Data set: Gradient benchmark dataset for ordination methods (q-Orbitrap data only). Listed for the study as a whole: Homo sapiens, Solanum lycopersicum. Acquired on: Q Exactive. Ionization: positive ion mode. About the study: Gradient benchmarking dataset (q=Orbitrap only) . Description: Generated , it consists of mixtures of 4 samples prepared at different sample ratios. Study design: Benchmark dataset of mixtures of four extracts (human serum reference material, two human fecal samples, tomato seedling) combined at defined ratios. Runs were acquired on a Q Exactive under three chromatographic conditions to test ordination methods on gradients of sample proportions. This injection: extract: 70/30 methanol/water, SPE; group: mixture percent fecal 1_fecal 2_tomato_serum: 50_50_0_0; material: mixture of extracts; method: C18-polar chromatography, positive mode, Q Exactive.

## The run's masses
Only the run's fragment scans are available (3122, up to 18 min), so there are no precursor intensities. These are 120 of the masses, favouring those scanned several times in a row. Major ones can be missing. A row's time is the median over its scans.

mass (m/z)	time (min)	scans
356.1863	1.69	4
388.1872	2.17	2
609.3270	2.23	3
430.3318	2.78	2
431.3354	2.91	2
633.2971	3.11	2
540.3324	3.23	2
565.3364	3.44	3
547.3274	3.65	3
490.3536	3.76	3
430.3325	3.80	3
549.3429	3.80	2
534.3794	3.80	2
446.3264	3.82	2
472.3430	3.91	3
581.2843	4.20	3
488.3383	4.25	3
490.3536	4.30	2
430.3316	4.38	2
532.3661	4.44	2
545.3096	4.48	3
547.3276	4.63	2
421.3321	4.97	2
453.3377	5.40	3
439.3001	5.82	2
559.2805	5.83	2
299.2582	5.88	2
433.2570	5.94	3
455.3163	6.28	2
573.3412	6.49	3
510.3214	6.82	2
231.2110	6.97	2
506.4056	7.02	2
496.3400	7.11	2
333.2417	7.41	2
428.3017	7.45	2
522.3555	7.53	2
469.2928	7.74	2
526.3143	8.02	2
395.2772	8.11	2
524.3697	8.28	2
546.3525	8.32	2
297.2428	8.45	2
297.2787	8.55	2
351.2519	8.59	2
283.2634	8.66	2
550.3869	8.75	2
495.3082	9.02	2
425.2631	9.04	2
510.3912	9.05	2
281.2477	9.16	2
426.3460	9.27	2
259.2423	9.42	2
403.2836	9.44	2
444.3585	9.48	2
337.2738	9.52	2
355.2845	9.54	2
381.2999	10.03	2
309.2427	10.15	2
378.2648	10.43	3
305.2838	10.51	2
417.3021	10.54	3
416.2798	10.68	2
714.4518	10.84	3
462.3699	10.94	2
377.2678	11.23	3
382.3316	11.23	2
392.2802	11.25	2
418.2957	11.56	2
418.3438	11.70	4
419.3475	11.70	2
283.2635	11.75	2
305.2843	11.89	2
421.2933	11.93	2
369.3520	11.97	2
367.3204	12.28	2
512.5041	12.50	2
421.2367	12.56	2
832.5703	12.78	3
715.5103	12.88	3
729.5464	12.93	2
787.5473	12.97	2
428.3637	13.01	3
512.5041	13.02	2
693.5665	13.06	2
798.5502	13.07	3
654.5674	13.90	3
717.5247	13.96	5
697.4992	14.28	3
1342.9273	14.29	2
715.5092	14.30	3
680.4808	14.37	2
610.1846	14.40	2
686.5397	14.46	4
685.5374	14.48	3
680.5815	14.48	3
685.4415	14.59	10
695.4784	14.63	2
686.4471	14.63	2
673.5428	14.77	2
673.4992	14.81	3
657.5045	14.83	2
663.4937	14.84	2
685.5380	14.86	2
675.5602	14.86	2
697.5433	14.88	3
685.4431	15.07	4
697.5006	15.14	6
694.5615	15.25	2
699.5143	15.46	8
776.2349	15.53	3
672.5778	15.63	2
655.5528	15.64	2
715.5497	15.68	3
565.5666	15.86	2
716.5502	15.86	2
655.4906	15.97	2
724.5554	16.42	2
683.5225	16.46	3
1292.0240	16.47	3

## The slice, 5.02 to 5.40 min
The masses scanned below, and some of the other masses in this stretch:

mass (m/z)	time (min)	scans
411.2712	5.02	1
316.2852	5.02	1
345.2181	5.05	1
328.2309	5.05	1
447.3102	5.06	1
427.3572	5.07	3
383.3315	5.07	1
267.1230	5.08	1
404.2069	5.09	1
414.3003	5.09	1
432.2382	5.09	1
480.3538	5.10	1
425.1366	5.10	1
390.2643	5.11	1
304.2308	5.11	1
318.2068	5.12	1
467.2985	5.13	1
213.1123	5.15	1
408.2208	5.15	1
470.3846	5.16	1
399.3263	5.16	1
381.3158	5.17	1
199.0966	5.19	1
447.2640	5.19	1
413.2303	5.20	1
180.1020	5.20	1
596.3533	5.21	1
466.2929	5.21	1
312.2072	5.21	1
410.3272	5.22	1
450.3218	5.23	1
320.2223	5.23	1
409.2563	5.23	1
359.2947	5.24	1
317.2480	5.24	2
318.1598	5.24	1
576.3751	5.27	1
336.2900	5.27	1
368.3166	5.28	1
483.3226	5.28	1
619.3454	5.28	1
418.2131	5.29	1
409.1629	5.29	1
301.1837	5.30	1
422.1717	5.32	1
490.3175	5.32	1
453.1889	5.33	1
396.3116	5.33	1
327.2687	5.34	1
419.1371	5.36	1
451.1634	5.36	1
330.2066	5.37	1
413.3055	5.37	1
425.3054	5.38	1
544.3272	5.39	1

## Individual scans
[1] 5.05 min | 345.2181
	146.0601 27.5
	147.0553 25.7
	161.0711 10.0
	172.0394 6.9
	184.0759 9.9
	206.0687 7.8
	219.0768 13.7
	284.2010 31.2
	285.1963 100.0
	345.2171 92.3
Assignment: Ion C20H29N2O3+, likely [M+H]+ of C20H28N2O3; structure open. Estimated probability 0.85.
Annotated peaks: 345.2171 precursor; 285.1963 C18H25N2O+ (C2H4O2 lost); 284.2010 C19H26NO+ (CH3NO2 lost); 219.0768 C11H11N2O3+; 184.0759 C12H10NO+; 172.0394 C10H6NO2+; 161.0711 C9H9N2O+; 147.0553 C8H7N2O+; 146.0601 C9H8NO+

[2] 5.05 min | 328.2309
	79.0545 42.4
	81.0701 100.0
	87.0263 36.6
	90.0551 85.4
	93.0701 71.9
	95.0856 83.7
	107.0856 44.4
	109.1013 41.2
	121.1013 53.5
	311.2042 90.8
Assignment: Composition C18H34NO2S+; not identified further. Estimated probability 0.94.
Annotated peaks: 311.2042 C18H31O2S+ (NH3 lost); 109.1013 C8H13+; 107.0856 C8H11+; 95.0856 C7H11+; 93.0701 C7H9+; 90.0551 C3H8NO2+; 87.0263 C4H7S+; 81.0701 C6H9+; 79.0545 C6H7+

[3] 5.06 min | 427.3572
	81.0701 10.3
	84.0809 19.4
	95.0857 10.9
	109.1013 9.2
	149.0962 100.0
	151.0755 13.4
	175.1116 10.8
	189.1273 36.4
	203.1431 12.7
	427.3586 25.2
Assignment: Small ions: 151.0755 C9H11O2+, 149.0962 C10H13O+, 109.1013 C8H13+, 95.0857 C7H11+, 84.0809 C5H10N+, 81.0701 C6H9+. No formula scored well. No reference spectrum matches.

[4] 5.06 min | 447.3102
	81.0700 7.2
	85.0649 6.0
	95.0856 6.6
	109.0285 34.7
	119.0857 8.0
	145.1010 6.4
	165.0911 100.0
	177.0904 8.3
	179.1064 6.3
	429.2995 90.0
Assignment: Composition C27H43O5+; not identified further. Estimated probability 0.99.
Annotated peaks: 429.2995 C27H41O4+ (H2O lost); 179.1064 C11H15O2+; 177.0904 C11H13O2+; 165.0911 C10H13O2+; 145.1010 C11H13+; 119.0857 C9H11+; 109.0285 C6H5O2+; 95.0856 C7H11+; 85.0649 C5H9O+; 81.0700 C6H9+

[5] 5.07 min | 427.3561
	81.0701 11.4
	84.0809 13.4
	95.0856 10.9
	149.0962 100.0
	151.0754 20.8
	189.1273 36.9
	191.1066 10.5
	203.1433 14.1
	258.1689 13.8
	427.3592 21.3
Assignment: Small ions: 151.0754 C9H11O2+, 149.0962 C10H13O+, 95.0856 C7H11+, 84.0809 C5H10N+, 81.0701 C6H9+. No formula scored well. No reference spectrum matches.

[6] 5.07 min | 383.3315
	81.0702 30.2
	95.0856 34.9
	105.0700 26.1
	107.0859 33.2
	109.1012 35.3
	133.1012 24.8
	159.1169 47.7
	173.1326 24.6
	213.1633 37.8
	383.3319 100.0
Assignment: Composition C27H43O+; not identified further. Estimated probability 1.00. Likely class: Steroids and steroid derivatives.
Annotated peaks: 383.3319 precursor; 213.1633 C16H21+; 173.1326 C13H17+; 159.1169 C12H15+; 133.1012 C10H13+; 109.1012 C8H13+; 107.0859 C8H11+; 105.0700 C8H9+; 95.0856 C7H11+; 81.0702 C6H9+
Structure candidates, most likely first: 25% 7-dehydrodesmosterol, CC(C)=CCCC(C)C1CCC2C3=CC=C4CC(O)CCC4(C)C3CCC21C as [M+H]+; 8% cholest-5-ene-3beta,7alpha,26-triol, CC(CO)CCCC(C)C1CCC2C3C(O)C=C4CC(O)CCC4(C)C3CCC12C as [M+H-2H2O]+; 3% 24,26-dihydroxycholesterol, CC(CO)C(O)CCC(C)C1CCC2C3CC=C4CC(O)CCC4(C)C3CCC12C as [M+H-2H2O]+; 64% something else

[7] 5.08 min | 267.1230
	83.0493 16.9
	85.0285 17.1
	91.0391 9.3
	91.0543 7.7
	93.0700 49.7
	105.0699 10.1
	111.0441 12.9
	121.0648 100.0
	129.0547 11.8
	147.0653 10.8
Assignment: Composition C14H19O5+; not identified further. Estimated probability 1.00.
Annotated peaks: 147.0653 C6H11O4+; 129.0547 C6H9O3+; 121.0648 C8H9O+; 111.0441 C6H7O2+; 105.0699 C8H9+; 93.0700 C7H9+; 91.0543 C7H7+; 91.0391 C3H7O3+; 85.0285 C4H5O2+; 83.0493 C5H7O+

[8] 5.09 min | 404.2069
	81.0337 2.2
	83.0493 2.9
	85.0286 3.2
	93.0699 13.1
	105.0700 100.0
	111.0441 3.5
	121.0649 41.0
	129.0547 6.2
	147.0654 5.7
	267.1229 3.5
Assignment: Ion C22H30NO6+, likely [M+NH4]+ of C22H26O6; structure open. Estimated probability 0.97.
Annotated peaks: 147.0654 C6H11O4+; 129.0547 C6H9O3+; 121.0649 C8H9O+; 105.0700 C8H9+; 93.0699 C7H9+
Structure candidates for C22H26O6 [M+NH4]+, most likely first: 29% Cc1ccc(C2OC3COC(c4ccc(C)cc4)OC3C(C(O)CO)O2)cc1; 9% Cc1ccc(C2OCC(C(O)C(O)C3COC(c4ccc(C)cc4)O3)O2)cc1; 4% Cc1ccccc1C1OC2COC(c3ccccc3C)OC2C(C(O)CO)O1; 3% Cc1ccc(C2OCC(C3OC(c4ccc(C)cc4)OC3C(O)CO)O2)cc1; 55% something else

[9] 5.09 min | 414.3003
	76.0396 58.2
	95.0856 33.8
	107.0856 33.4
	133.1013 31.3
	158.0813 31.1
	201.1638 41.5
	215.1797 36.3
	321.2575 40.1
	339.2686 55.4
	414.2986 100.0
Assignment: Composition C26H40NO3+; not identified further. Estimated probability 1.00.
Annotated peaks: 414.2986 precursor; 339.2686 C24H35O+ (C2H5NO2 lost); 321.2575 C24H33+ (C2H7NO3 lost); 215.1797 C16H23+; 201.1638 C15H21+; 158.0813 C7H12NO3+; 133.1013 C10H13+; 107.0856 C8H11+; 95.0856 C7H11+; 76.0396 C2H6NO2+

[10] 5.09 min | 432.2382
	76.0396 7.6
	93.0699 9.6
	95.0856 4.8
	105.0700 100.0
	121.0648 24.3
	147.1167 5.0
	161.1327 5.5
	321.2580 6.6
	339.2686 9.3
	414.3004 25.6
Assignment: Candidate ion formulas, none certain: C24H34NO6+, score 0.53. Under C24H34NO6+: fragments: 161.1327 C12H17+, 147.1167 C11H15+, 121.0648 C8H9O+, 105.0700 C8H9+, 95.0856 C7H11+, 93.0699 C7H9+. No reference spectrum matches.

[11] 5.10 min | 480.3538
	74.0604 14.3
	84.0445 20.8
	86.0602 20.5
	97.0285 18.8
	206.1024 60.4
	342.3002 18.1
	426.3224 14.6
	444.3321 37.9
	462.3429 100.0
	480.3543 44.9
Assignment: Ion C24H50NO8+, likely [M+H]+ of C24H49NO8; structure open. Estimated probability 0.96.
Annotated peaks: 480.3543 precursor; 462.3429 C24H48NO7+ (H2O lost); 444.3321 C24H46NO6+ (2 H2O lost); 426.3224 C24H44NO5+ (3 H2O lost); 342.3002 C20H40NO3+; 206.1024 C8H16NO5+; 97.0285 C5H5O2+; 86.0602 C4H8NO+; 84.0445 C4H6NO+; 74.0604 C3H8NO+

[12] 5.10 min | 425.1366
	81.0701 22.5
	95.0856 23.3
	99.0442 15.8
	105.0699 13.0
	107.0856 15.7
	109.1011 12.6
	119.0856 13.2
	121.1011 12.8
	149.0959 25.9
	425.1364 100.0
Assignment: Comes out with scan 8, and together they fit one molecule, C22H26O6, as [M+NH4]+ there and [M+K]+ here. Without that clue: Small ions: 149.0959 C10H13O+, 119.0856 C9H11+, 109.1011 C8H13+, 107.0856 C8H11+, 105.0699 C8H9+, 99.0442 C5H7O2+, 95.0856 C7H11+, 81.0701 C6H9+. No formula scored well. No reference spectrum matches.

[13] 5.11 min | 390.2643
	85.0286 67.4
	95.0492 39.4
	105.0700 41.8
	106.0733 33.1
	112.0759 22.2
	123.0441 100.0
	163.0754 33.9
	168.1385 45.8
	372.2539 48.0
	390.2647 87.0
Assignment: Ion C23H36NO4+, likely [M+H]+ of C23H35NO4; structure open. Estimated probability 0.80. Likely class: Phenols.
Annotated peaks: 390.2647 precursor; 372.2539 C23H34NO3+ (H2O lost); 168.1385 C10H18NO+; 163.0754 C10H11O2+; 123.0441 C7H7O2+; 112.0759 C6H10NO+; 105.0700 C8H9+; 95.0492 C6H7O+; 85.0286 C4H5O2+

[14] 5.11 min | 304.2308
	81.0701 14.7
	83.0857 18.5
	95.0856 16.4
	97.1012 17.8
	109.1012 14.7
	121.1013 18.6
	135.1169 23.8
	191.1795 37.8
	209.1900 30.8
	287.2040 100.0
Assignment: Composition C16H34NO2S+; not identified further. Estimated probability 0.92.
Annotated peaks: 287.2040 C16H31O2S+ (NH3 lost); 209.1900 C14H25O+; 191.1795 C14H23+; 109.1012 C8H13+; 97.1012 C7H13+; 95.0856 C7H11+; 83.0857 C6H11+; 81.0701 C6H9+

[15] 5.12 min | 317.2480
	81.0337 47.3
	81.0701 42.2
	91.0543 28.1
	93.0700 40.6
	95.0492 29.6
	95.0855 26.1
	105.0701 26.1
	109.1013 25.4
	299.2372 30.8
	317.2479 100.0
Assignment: Composition C21H33O2+; not identified further. Estimated probability 0.99.
Annotated peaks: 317.2479 precursor; 299.2372 C21H31O+ (H2O lost); 109.1013 C8H13+; 105.0701 C8H9+; 95.0855 C7H11+; 95.0492 C6H7O+; 93.0700 C7H9+; 91.0543 C7H7+; 81.0701 C6H9+; 81.0337 C5H5O+
Structure candidates for C21H32O2 [M+H]+, most likely first: 11% CCCCCC(=O)C=CC=CCCCCCCCc1ccco1 (in silico); 89% something else

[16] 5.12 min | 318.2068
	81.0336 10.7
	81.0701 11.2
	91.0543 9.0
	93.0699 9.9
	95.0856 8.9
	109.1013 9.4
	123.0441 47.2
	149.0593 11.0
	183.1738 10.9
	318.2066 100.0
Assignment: Composition C19H28NO3+; not identified further. Estimated probability 0.99.
Annotated peaks: 318.2066 precursor; 183.1738 C12H23O+; 149.0593 C9H9O2+; 123.0441 C7H7O2+; 109.1013 C8H13+; 95.0856 C7H11+; 93.0699 C7H9+; 91.0543 C7H7+; 81.0701 C6H9+; 81.0336 C5H5O+

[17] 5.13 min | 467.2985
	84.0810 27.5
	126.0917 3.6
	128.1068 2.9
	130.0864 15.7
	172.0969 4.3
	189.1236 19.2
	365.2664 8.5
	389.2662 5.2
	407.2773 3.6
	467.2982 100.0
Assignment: Mass differences fit C2H4O2 to 407.2773. Small ions: 172.0969 C8H14NO3+, 130.0864 C6H12NO2+, 128.1068 C7H14NO+, 126.0917 C7H12NO+, 84.0810 C5H10N+. No formula scored well. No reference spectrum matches.

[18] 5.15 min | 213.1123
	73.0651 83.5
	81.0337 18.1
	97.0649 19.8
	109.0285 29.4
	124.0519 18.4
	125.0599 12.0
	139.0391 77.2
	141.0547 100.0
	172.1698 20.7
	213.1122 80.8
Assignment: Ion C11H17O4+, likely [M+H]+ of C11H16O4; structure open. Estimated probability 0.83.
Annotated peaks: 213.1122 precursor; 141.0547 C7H9O3+ (C4H8O lost); 139.0391 C7H7O3+ (C4H10O lost); 125.0599 C7H9O2+ (C4H8O2 lost); 124.0519 C7H8O2+•; 109.0285 C6H5O2+; 97.0649 C6H9O+; 81.0337 C5H5O+; 73.0651 C4H9O+

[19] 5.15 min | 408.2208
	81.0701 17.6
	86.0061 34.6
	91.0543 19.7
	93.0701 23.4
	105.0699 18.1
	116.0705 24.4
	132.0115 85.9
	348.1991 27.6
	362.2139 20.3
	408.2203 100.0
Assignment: Ion C22H34NO4S+, likely [M+H]+ of C22H33NO4S; structure open. Estimated probability 0.91.
Annotated peaks: 408.2203 precursor; 362.2139 C21H32NO2S+ (CH2O2 lost); 348.1991 C20H30NO2S+ (C2H4O2 lost); 132.0115 C4H6NO2S+; 116.0705 C5H10NO2+; 105.0699 C8H9+; 93.0701 C7H9+; 91.0543 C7H7+; 86.0061 C3H4NS+; 81.0701 C6H9+

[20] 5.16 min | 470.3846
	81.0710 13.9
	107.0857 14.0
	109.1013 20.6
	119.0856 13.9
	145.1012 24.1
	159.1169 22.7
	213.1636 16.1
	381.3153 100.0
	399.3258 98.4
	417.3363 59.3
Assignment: Ion C27H52NO5+, likely [M+NH4]+ of C27H48O5; structure open. Estimated probability 0.98.
Annotated peaks: 417.3363 C27H45O3+ (2 H2O + NH3 lost); 399.3258 C27H43O2+; 381.3153 C27H41O+; 213.1636 C16H21+; 159.1169 C12H15+; 145.1012 C11H13+; 119.0856 C9H11+; 109.1013 C8H13+; 107.0857 C8H11+
Structure candidates for C27H48O5 [M+NH4]+, most likely first: 14% 5beta-Bufol, CC(CCCC(C)(O)CO)C1CCC2C3C(O)CC4CC(O)CCC4(C)C3CC(O)C12C; 8% 5b-Cholestane-3a,7a,12a,24,25-pentol, CC(CCC(O)C(C)(C)O)C1CCC2C3C(O)CC4CC(O)CCC4(C)C3CC(O)C12C; 5% 5b-Cholestane-3a,7a,12a,23R,25-pentol, CC(CC(O)CC(C)(C)O)C1CCC2C3C(O)CC4CC(O)CCC4(C)C3CC(O)C12C; 4% 5beta-cholestane-3alpha,7alpha,12alpha,24,26-pentol, CC(CO)C(O)CCC(C)C1CCC2C3C(O)CC4CC(O)CCC4(C)C3CC(O)C12C; 69% something else

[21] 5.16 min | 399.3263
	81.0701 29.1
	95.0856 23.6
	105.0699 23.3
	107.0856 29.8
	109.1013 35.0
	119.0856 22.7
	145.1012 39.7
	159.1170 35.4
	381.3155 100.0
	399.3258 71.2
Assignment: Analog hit: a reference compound | CC(C)CCCC(C)C1CCC2C3CC4OC45CC(O)CCC5(C)C3CCC12C | [M+H]+ | delta -4.0313 | -H4. Likely C27H42O2, observed as [M+H]+. Reads as four fewer hydrogens (two more double bonds or rings). The formula is firmer than the structure.
Annotated peaks: 399.3258 precursor; 381.3155 C27H41O+ (H2O lost); 159.1170 C12H15+; 145.1012 C11H13+; 119.0856 C9H11+; 109.1013 C8H13+; 107.0856 C8H11+; 105.0699 C8H9+; 95.0856 C7H11+; 81.0701 C6H9+

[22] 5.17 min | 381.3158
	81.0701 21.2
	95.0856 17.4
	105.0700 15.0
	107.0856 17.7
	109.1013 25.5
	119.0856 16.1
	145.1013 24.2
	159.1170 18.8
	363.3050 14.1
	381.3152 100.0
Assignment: Composition C27H41O+; not identified further. Estimated probability 1.00. Likely class: Steroids and steroid derivatives. May be an in-source fragment.
Annotated peaks: 381.3152 precursor; 363.3050 C27H39+ (H2O lost); 159.1170 C12H15+; 145.1013 C11H13+; 119.0856 C9H11+; 109.1013 C8H13+; 107.0856 C8H11+; 105.0700 C8H9+; 95.0856 C7H11+; 81.0701 C6H9+

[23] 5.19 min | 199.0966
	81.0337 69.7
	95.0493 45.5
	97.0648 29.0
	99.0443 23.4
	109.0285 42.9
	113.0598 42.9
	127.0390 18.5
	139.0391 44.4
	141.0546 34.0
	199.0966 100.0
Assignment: Ion C10H15O4+, likely [M+H]+ of C10H14O4; structure open. Estimated probability 0.74.
Annotated peaks: 199.0966 precursor; 141.0546 C7H9O3+ (C3H6O lost); 139.0391 C7H7O3+ (C3H8O lost); 127.0390 C6H7O3+ (C4H8O lost); 113.0598 C6H9O2+ (C4H6O2 lost); 109.0285 C6H5O2+ (C4H10O2 lost); 99.0443 C5H7O2+; 97.0648 C6H9O+; 95.0493 C6H7O+; 81.0337 C5H5O+
Structure candidates for C10H14O4 [M+H]+, most likely first: 19% 2-[5-(methoxymethyl)furan-2-yl]-1,3-dioxane, COCc1ccc(C2OCCCO2)o1; 81% something else

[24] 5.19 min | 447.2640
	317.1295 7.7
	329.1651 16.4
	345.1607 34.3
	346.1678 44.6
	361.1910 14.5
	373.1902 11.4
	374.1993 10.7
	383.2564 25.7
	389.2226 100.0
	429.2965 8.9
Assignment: Candidate ion formulas, none certain: C28H35N2O3+, score 0.25. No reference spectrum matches.

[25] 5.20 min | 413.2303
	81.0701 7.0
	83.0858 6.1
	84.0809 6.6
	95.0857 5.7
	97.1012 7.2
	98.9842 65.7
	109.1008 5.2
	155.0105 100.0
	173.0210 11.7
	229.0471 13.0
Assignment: A weak lead: LPG O-12:1, C18H37O8P, [M+H]+. Estimated probability 0.79.
Annotated peaks: 229.0471 C6H14O7P+; 173.0210 C3H10O6P+; 155.0105 C3H8O5P+; 109.1008 C8H13+; 98.9842 H4O4P+; 97.1012 C7H13+; 95.0857 C7H11+; 83.0858 C6H11+; 81.0701 C6H9+

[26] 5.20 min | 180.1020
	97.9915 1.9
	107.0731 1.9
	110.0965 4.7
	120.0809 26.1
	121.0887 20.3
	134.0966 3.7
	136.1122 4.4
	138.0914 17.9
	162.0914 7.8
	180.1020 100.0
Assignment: Composition C10H14NO2+; not identified further. Estimated probability 1.00. Likely class: Pyridines and derivatives.
Annotated peaks: 180.1020 precursor; 162.0914 C10H12NO+ (H2O lost); 138.0914 C8H12NO+ (C2H2O lost); 136.1122 C9H14N+ (CO2 lost); 134.0966 C9H12N+ (CH2O2 lost); 120.0809 C8H10N+ (C2H4O2 lost); 110.0965 C7H12N+ (C3H2O2 lost)

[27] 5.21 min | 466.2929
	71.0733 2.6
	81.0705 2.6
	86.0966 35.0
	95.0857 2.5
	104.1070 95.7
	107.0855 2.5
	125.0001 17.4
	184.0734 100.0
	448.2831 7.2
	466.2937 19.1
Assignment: lysophosphatidylcholine; LPC 14:1; C22H44NO7P; [M+H]+. The chain is known only by its carbons and double bonds.
Annotated peaks: 466.2937 precursor; 448.2831 C22H43NO6P+ (H2O lost); 184.0734 C5H15NO4P+; 125.0001 C2H6O4P+; 104.1070 C5H14NO+; 86.0966 C5H12N+

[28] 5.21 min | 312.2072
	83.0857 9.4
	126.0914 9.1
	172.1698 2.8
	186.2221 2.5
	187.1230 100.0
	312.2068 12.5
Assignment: Composition C19H26N3O+; not identified further. Estimated probability 0.99.
Annotated peaks: 312.2068 precursor; 187.1230 C12H15N2+; 126.0914 C7H12NO+; 83.0857 C6H11+

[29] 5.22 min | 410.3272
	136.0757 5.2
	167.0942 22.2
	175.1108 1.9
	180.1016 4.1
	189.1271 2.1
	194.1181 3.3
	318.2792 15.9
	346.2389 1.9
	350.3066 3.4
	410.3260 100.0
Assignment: Ion formula probably C24H44NO4+. A better scan would help confirm this. Estimated probability 0.84.
Annotated peaks: 410.3260 precursor; 350.3066 C22H40NO2+ (C2H4O2 lost); 318.2792 C21H36NO+ (C3H8O3 lost); 194.1181 C11H16NO2+; 189.1271 C13H17O+; 180.1016 C10H14NO2+; 175.1108 C12H15O+; 167.0942 C9H13NO2+•; 136.0757 C8H10NO+

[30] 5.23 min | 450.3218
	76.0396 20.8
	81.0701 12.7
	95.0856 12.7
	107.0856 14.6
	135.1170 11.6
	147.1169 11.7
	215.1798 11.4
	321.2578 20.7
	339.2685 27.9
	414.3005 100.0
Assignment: [M+H]+ of C26H43NO5: Glycoursodeoxycholic acid, CC(CCC(=O)NCC(=O)O)C1CCC2C3C(O)CC4CC(O)CCC4(C)C3CCC12C, or an isomer much like it. Estimated probability 0.96.
Annotated peaks: 414.3005 C26H40NO3+ (2 H2O lost); 339.2685 C24H35O+; 321.2578 C24H33+; 215.1798 C16H23+; 147.1169 C11H15+; 107.0856 C8H11+; 95.0856 C7H11+; 81.0701 C6H9+; 76.0396 C2H6NO2+

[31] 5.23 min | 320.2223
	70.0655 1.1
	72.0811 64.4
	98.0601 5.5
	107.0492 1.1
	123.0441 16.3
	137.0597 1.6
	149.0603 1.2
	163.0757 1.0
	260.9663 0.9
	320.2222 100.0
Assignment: [M+H]+ of C19H29NO3; a weak lead is 9-(3,4-dihydroxyphenyl)-1-pyrrolidin-1-ylnonan-1-one, O=C(CCCCCCCCc1ccc(O)c(O)c1)N1CCCC1 or something close to it. Estimated probability 0.52. Likely class: Phenols.
Annotated peaks: 320.2222 precursor; 123.0441 C7H7O2+; 98.0601 C5H8NO+; 72.0811 C4H10N+
Structure candidates for C19H29NO3 [M+H]+, most likely first: 33% 9-(3,4-dihydroxyphenyl)-1-pyrrolidin-1-ylnonan-1-one, O=C(CCCCCCCCc1ccc(O)c(O)c1)N1CCCC1; 67% something else

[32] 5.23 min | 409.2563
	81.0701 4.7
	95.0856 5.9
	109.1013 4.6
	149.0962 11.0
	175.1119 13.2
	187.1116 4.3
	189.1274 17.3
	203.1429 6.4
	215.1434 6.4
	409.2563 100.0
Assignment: Ion formula probably C21H38NaO6+. Another ion of the same compound would help confirm this. Estimated probability 0.55.
Annotated peaks: 409.2563 precursor; 215.1434 C15H19O+; 203.1429 C14H19O+; 189.1274 C13H17O+; 187.1116 C13H15O+; 175.1119 C12H15O+; 149.0962 C10H13O+; 109.1013 C8H13+; 95.0856 C7H11+; 81.0701 C6H9+

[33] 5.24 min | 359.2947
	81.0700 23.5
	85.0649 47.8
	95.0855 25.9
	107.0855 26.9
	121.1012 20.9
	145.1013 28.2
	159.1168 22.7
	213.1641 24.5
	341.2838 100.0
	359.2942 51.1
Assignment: Composition C24H39O2+; not identified further. Estimated probability 1.00. Likely class: Steroids and steroid derivatives.
Annotated peaks: 359.2942 precursor; 341.2838 C24H37O+ (H2O lost); 213.1641 C16H21+; 159.1168 C12H15+; 145.1013 C11H13+; 107.0855 C8H11+; 95.0855 C7H11+; 85.0649 C5H9O+; 81.0700 C6H9+

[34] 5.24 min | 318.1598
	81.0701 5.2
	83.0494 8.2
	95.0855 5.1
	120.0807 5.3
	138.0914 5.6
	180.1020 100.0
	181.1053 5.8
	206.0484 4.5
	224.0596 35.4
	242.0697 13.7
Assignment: Small ions: 138.0914 C8H12NO+, 120.0807 C8H10N+, 95.0855 C7H11+, 83.0494 C5H7O+, 81.0701 C6H9+. No formula scored well. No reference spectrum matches.

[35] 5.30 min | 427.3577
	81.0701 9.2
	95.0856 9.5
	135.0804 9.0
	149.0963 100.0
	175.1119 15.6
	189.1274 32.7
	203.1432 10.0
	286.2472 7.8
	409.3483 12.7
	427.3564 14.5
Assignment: Composition C29H47O2+; not identified further. Estimated probability 0.99. Likely class: Prenol lipids.
Annotated peaks: 427.3564 precursor; 203.1432 C14H19O+; 189.1274 C13H17O+; 175.1119 C12H15O+; 149.0963 C10H13O+; 135.0804 C9H11O+; 95.0856 C7H11+; 81.0701 C6H9+

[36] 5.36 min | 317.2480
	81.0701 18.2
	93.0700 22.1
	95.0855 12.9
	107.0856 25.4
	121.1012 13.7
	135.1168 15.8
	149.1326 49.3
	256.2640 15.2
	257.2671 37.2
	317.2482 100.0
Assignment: Composition C21H33O2+; not identified further. Estimated probability 1.00. Likely class: Steroids and steroid derivatives.
Annotated peaks: 317.2482 precursor; 149.1326 C11H17+; 107.0856 C8H11+; 95.0855 C7H11+; 93.0700 C7H9+; 81.0701 C6H9+
Structure candidates for C21H32O2 [M+H]+, most likely first: 23% CC(=O)C1=CCC2C3CCC4CC(O)CCC4(C)C3CCC12C; 3% CC(=O)C1CC(=O)C2C3CCC4CCCCC4(C)C3CCC12C; 74% something else

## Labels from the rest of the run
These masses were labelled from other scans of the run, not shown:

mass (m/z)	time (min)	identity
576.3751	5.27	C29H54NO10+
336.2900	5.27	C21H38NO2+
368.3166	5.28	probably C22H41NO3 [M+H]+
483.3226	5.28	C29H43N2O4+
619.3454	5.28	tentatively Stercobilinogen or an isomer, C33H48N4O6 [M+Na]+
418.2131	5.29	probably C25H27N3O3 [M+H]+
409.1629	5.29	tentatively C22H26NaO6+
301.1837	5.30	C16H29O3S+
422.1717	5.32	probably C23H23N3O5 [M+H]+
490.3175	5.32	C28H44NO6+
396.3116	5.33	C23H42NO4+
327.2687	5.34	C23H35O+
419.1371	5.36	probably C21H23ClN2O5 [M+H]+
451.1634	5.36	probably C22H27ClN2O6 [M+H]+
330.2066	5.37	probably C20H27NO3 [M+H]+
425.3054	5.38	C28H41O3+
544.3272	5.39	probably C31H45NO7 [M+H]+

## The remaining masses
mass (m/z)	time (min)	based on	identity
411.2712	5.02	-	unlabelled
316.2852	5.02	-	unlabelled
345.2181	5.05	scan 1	probably C20H28N2O3 [M+H]+
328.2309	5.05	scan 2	C18H34NO2S+
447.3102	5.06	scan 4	C27H43O5+
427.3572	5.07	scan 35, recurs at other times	C29H47O2+ (perhaps background, or a peak's tail)
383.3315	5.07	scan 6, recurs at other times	C27H43O+ (perhaps background, or a peak's tail)
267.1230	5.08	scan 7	C14H19O5+
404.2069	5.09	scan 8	probably C22H26O6 [M+NH4]+
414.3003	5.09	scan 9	C26H40NO3+
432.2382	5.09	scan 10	unlabelled
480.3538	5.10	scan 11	probably C24H49NO8 [M+H]+
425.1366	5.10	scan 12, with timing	probably [M+K]+ of the molecule that gives 404.2069 (C22H26O6)
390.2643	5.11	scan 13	probably C23H35NO4 [M+H]+
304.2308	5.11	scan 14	C16H34NO2S+
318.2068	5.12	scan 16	C19H28NO3+
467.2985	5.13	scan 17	unlabelled
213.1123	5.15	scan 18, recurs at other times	probably C11H16O4 [M+H]+ (perhaps background, or a peak's tail)
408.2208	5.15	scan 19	probably C22H33NO4S [M+H]+
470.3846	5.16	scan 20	probably C27H48O5 [M+NH4]+
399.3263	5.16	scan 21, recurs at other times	probably C27H42O2 [M+H]+ (perhaps background, or a peak's tail)
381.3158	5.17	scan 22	C27H41O+
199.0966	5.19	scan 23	probably C10H14O4 [M+H]+
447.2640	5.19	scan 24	unlabelled
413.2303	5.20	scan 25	tentatively LPG O-12:1, C18H37O8P [M+H]+
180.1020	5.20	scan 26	C10H14NO2+
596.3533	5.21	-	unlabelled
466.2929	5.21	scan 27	LPC 14:1, C22H44NO7P [M+H]+
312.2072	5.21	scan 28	C19H26N3O+
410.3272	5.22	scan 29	tentatively C24H44NO4+
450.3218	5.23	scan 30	Glycoursodeoxycholic acid or an isomer, C26H43NO5 [M+H]+
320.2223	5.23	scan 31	tentatively 9-(3,4-dihydroxyphenyl)-1-pyrrolidin-1-ylnonan-1-one or an isomer, C19H29NO3 [M+H]+
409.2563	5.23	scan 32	tentatively C21H38NaO6+
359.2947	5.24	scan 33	C24H39O2+
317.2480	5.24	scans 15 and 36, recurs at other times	C21H33O2+ (perhaps background, or a peak's tail)
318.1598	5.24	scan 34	unlabelled
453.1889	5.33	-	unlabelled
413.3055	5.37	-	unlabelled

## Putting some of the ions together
- At 5.09 min, 2 masses probably come from one molecule, C22H26O6: 404.2069 [M+NH4]+ and 425.1366 [M+K]+.